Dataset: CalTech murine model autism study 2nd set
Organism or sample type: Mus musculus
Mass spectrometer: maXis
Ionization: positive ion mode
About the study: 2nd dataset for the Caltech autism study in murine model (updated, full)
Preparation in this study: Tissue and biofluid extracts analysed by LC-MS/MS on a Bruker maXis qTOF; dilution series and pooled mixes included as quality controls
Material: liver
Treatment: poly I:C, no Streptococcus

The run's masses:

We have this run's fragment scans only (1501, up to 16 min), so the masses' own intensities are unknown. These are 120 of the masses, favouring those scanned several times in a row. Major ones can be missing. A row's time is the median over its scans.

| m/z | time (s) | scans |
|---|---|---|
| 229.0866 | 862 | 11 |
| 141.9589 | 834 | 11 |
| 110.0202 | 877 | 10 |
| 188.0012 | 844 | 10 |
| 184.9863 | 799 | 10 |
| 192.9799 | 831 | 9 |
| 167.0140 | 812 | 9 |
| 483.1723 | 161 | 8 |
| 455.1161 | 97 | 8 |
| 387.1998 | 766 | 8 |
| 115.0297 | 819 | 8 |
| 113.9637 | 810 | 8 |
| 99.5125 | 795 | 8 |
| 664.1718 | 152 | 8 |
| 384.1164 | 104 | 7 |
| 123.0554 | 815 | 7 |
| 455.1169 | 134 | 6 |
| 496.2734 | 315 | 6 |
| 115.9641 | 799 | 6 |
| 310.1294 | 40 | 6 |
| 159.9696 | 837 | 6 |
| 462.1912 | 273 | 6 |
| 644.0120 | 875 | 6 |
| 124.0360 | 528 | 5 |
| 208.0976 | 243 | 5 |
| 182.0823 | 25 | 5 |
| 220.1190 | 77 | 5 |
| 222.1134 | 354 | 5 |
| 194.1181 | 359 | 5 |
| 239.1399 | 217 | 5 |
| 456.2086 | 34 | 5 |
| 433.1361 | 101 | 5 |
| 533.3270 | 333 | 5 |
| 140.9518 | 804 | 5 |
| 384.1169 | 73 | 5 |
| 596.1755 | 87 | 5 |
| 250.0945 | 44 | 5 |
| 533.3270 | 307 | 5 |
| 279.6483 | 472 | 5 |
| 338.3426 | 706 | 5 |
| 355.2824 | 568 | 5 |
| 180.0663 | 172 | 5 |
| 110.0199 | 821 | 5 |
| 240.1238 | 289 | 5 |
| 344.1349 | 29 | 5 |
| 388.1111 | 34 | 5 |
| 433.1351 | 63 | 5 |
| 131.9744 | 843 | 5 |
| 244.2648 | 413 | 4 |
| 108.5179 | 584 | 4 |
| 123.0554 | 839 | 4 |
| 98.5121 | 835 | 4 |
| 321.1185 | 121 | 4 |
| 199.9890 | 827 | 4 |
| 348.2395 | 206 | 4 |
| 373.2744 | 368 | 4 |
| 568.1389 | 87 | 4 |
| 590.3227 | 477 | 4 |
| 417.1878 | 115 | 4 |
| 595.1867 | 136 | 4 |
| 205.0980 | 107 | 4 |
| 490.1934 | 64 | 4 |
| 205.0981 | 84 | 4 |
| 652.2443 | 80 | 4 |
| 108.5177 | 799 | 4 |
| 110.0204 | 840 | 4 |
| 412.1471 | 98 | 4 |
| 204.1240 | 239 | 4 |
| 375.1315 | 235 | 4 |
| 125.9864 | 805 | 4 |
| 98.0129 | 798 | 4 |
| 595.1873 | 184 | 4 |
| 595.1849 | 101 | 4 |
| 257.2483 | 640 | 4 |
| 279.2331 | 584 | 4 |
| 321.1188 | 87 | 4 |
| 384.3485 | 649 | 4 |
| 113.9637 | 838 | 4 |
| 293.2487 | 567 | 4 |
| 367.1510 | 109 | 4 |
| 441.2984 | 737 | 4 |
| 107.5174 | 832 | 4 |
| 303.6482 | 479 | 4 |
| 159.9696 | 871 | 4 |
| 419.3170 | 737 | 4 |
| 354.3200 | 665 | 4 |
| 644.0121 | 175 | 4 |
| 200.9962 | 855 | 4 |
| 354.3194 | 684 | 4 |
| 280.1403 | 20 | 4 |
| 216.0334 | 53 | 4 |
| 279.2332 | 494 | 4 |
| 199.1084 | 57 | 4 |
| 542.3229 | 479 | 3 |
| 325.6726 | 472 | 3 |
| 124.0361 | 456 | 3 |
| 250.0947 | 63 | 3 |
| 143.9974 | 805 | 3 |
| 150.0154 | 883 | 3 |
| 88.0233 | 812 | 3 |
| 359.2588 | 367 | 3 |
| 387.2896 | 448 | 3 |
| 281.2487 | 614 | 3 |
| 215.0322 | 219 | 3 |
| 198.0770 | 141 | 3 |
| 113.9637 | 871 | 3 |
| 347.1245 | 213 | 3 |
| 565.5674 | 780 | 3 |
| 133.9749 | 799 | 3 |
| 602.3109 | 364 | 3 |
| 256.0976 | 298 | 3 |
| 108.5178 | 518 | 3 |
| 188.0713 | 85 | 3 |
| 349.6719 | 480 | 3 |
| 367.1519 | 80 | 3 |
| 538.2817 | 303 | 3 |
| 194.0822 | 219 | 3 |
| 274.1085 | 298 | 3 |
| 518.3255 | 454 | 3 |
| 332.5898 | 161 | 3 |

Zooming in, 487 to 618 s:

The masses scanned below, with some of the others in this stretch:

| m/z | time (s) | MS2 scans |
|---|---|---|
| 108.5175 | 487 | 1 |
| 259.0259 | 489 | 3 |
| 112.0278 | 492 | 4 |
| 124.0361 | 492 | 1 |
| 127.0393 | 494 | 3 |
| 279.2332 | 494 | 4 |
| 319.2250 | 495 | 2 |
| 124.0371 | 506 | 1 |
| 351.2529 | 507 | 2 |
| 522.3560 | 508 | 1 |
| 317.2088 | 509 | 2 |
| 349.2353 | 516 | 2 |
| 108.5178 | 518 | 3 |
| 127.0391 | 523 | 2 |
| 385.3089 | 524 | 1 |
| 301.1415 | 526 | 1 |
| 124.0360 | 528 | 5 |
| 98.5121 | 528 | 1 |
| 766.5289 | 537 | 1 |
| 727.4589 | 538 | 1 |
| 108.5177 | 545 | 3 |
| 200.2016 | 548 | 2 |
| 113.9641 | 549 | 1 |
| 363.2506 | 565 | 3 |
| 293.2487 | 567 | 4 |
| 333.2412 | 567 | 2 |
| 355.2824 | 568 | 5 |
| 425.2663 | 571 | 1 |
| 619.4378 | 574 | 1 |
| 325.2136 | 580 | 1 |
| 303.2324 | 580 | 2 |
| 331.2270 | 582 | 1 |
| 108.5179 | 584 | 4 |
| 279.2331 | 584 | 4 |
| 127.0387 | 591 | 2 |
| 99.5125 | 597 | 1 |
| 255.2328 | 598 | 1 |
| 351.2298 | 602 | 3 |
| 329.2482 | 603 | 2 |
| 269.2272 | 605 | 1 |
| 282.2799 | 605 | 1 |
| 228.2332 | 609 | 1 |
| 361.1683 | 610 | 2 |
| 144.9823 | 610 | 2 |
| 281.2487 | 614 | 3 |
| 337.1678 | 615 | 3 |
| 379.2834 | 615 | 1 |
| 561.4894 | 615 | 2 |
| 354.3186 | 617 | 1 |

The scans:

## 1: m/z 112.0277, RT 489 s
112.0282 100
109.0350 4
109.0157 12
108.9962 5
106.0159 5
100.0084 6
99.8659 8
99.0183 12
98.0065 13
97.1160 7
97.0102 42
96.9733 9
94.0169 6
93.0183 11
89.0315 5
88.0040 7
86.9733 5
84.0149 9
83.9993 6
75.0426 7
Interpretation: Losses from the precursor: H2O to 94.0169. By mass alone: 99.0183 C3H3N2O2+. No formula scored well. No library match.

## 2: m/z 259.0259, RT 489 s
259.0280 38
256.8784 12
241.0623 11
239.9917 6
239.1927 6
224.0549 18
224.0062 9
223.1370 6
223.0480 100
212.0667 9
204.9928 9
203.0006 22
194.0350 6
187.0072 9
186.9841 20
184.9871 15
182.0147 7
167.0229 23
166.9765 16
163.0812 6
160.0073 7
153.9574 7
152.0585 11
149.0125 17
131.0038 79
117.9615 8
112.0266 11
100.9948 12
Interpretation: Probably not a sample metabolite as such: iron adduct ion, FeC9H15O5+. A better scan would help confirm this.

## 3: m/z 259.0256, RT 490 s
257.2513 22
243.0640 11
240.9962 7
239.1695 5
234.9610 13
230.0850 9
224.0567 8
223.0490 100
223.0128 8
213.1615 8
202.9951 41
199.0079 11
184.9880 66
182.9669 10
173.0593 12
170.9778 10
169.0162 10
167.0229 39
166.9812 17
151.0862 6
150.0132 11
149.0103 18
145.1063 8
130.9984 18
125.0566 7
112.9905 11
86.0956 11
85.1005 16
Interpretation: Probably not a sample metabolite as such: iron adduct ion, FeC9H15O5+. A better scan would help confirm this.

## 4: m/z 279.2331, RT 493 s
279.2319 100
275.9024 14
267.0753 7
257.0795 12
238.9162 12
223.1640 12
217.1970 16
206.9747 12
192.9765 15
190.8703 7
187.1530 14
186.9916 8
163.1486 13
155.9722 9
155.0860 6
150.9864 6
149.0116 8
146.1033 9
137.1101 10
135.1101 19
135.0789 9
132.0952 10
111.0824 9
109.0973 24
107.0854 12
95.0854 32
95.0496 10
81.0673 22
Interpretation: Tentative composition C18H31O2+.

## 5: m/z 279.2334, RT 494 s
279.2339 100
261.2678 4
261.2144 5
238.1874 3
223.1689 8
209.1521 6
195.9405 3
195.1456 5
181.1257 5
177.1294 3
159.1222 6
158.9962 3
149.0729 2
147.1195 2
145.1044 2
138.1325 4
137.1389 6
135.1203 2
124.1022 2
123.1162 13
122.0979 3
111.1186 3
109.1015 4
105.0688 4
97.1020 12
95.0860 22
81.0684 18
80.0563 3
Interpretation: Tentative composition C18H31O2+.

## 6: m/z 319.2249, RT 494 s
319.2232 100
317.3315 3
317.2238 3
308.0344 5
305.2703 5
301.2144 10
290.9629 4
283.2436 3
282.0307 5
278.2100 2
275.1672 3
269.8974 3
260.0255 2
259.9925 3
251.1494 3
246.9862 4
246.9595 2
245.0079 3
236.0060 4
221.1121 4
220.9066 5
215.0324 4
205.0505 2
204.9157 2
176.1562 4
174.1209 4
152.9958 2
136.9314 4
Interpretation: Tentative composition C18H32NaO3+. This ion alone may not settle the call.

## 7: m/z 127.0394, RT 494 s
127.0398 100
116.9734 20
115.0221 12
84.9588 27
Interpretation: Tentative composition C6H7O3+.

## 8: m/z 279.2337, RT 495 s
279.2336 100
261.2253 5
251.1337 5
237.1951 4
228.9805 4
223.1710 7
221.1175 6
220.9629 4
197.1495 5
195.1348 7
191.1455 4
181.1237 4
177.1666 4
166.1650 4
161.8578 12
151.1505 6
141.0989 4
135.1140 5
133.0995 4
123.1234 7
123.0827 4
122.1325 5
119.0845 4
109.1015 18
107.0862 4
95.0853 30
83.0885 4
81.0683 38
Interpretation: Tentative composition C18H31O2+.

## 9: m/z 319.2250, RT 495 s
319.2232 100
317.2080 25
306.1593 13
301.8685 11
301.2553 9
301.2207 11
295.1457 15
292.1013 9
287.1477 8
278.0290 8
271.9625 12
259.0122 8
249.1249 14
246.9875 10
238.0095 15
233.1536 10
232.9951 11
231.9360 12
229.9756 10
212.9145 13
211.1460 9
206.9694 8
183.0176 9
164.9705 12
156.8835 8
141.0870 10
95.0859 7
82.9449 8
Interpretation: Ion formula C18H32NaO3+; adduct and structure open. This ion alone may not settle the call. Much of the strong signal is not assigned to this ion.

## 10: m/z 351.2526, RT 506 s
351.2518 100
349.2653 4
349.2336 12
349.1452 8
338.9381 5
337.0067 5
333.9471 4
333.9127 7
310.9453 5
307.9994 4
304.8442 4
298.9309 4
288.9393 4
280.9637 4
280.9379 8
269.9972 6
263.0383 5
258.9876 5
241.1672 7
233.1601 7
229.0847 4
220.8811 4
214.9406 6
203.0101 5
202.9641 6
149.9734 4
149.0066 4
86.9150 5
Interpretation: Tentative composition C19H36NaO4+. This ion alone may not settle the call.

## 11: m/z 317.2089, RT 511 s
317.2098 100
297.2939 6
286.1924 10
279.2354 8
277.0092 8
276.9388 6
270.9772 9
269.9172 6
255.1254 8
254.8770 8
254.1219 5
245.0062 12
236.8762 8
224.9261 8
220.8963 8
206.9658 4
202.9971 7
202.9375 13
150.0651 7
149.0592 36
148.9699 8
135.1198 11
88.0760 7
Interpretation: Ion formula C18H30NaO3+; adduct and structure open. This ion alone may not settle the call.

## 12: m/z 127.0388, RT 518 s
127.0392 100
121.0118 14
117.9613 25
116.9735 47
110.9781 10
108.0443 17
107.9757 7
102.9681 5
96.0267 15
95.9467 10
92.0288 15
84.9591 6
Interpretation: Tentative composition C6H7O3+. A better scan would help confirm this.

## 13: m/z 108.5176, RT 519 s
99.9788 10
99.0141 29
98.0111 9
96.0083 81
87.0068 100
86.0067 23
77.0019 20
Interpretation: No formula scored well. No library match.

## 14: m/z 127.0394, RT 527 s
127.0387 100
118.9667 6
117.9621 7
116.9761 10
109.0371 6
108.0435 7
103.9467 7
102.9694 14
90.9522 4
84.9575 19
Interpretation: Tentative composition C6H7O3+. A better scan would help confirm this.

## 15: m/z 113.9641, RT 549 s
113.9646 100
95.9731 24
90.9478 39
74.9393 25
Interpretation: Likely inorganic or metal-containing ion. A better scan would help confirm this.

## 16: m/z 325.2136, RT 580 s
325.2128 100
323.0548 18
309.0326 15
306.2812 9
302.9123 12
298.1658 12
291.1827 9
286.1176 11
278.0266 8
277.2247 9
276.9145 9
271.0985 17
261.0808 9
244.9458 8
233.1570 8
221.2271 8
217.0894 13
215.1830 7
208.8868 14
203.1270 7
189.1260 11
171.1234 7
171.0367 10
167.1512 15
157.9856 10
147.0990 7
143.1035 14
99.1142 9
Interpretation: Ion formula C20H30NaO2+; adduct and structure open. This ion alone may not settle the call. Much of the strong signal is not assigned to this ion.

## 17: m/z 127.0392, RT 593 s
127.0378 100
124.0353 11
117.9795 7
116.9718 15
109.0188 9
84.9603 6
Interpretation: Tentative composition C6H7O3+.

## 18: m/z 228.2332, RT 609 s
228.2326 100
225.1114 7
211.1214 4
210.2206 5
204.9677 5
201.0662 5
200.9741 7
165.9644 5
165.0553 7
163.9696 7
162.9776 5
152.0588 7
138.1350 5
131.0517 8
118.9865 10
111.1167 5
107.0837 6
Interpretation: Tentative composition C14H30NO+. A better scan would help confirm this.

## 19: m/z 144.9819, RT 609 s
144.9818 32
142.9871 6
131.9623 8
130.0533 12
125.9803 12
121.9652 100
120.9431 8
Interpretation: Likely inorganic or metal-containing ion. A better scan would help confirm this.

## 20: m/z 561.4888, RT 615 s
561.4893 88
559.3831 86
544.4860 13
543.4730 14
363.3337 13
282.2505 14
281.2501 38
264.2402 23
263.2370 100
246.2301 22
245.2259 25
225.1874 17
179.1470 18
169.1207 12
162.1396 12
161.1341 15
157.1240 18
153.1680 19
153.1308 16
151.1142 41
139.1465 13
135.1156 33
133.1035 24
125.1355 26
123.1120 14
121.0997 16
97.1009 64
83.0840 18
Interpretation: Ion formula C36H65O4+; adduct and structure open. A better scan would help confirm this.

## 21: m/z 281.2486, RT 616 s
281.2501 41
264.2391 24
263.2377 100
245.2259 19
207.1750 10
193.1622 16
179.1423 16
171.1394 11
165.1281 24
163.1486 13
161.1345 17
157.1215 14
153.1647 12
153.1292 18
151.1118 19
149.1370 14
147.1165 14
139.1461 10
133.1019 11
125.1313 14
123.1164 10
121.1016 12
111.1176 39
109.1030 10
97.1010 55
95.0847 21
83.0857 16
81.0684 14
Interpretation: Ion formula C18H33O2+; adduct and structure open. A better scan would help confirm this.
Assigned peaks:
281.2501 precursor
263.2377 C18H31O+ (H2O lost)
245.2259 C18H29+ (2 H2O lost)
207.1750 C14H23O+ (C4H10O lost)
179.1423 C12H19O+
171.1394 C10H19O2+
165.1281 C11H17O+
163.1486 C12H19+
157.1215 C9H17O2+
153.1647 C11H21+
151.1118 C10H15O+
147.1165 C11H15+
133.1019 C10H13+
123.1164 C9H15+
121.1016 C9H13+
111.1176 C8H15+
97.1010 C7H13+
95.0847 C7H11+
83.0857 C6H11+

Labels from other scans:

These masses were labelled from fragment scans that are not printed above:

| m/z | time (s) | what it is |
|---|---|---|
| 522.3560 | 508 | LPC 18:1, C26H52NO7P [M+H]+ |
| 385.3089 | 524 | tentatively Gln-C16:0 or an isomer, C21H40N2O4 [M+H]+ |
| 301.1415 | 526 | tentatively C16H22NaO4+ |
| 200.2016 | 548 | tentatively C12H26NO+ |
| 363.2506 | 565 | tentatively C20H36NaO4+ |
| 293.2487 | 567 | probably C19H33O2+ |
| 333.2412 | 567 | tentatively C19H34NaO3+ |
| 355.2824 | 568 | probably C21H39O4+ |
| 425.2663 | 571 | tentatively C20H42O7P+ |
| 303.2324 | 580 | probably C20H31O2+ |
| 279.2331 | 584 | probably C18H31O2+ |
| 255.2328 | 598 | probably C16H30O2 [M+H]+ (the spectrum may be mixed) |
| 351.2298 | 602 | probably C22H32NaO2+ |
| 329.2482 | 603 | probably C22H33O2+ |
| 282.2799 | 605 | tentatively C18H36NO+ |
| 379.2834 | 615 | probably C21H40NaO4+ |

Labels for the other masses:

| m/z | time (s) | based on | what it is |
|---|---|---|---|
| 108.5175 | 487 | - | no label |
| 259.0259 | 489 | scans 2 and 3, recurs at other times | probably an iron adduct ion (perhaps background, or a peak's tail) |
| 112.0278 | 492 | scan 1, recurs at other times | no label (perhaps background, or a peak's tail) |
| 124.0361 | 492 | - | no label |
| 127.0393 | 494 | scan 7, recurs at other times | tentatively C6H7O3+ (perhaps background, or a peak's tail) |
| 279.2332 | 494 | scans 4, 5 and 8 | tentatively C18H31O2+ |
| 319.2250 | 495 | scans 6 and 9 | tentatively C18H32NaO3+ |
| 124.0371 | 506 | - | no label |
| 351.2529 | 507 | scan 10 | tentatively C19H36NaO4+ |
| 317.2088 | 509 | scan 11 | probably C18H30NaO3+ |
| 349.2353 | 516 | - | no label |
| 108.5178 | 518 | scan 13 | no label |
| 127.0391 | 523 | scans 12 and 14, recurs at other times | tentatively C6H7O3+ (perhaps background, or a peak's tail) |
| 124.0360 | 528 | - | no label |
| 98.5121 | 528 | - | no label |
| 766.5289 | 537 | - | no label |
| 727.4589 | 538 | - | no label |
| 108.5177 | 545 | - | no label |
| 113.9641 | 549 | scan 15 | probably an inorganic or metal-containing ion |
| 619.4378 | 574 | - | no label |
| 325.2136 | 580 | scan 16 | probably C20H30NaO2+ (the spectrum may be mixed) |
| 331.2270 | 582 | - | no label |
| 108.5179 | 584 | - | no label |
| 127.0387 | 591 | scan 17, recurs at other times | tentatively C6H7O3+ (perhaps background, or a peak's tail) |
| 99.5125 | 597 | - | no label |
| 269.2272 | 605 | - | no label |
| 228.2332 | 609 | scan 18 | tentatively C14H30NO+ |
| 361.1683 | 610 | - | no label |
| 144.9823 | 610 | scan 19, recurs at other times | probably an inorganic or metal-containing ion (perhaps background, or a peak's tail) |
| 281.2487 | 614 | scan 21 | probably C18H33O2+ |
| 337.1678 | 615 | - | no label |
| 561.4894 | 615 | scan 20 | probably C36H65O4+ |
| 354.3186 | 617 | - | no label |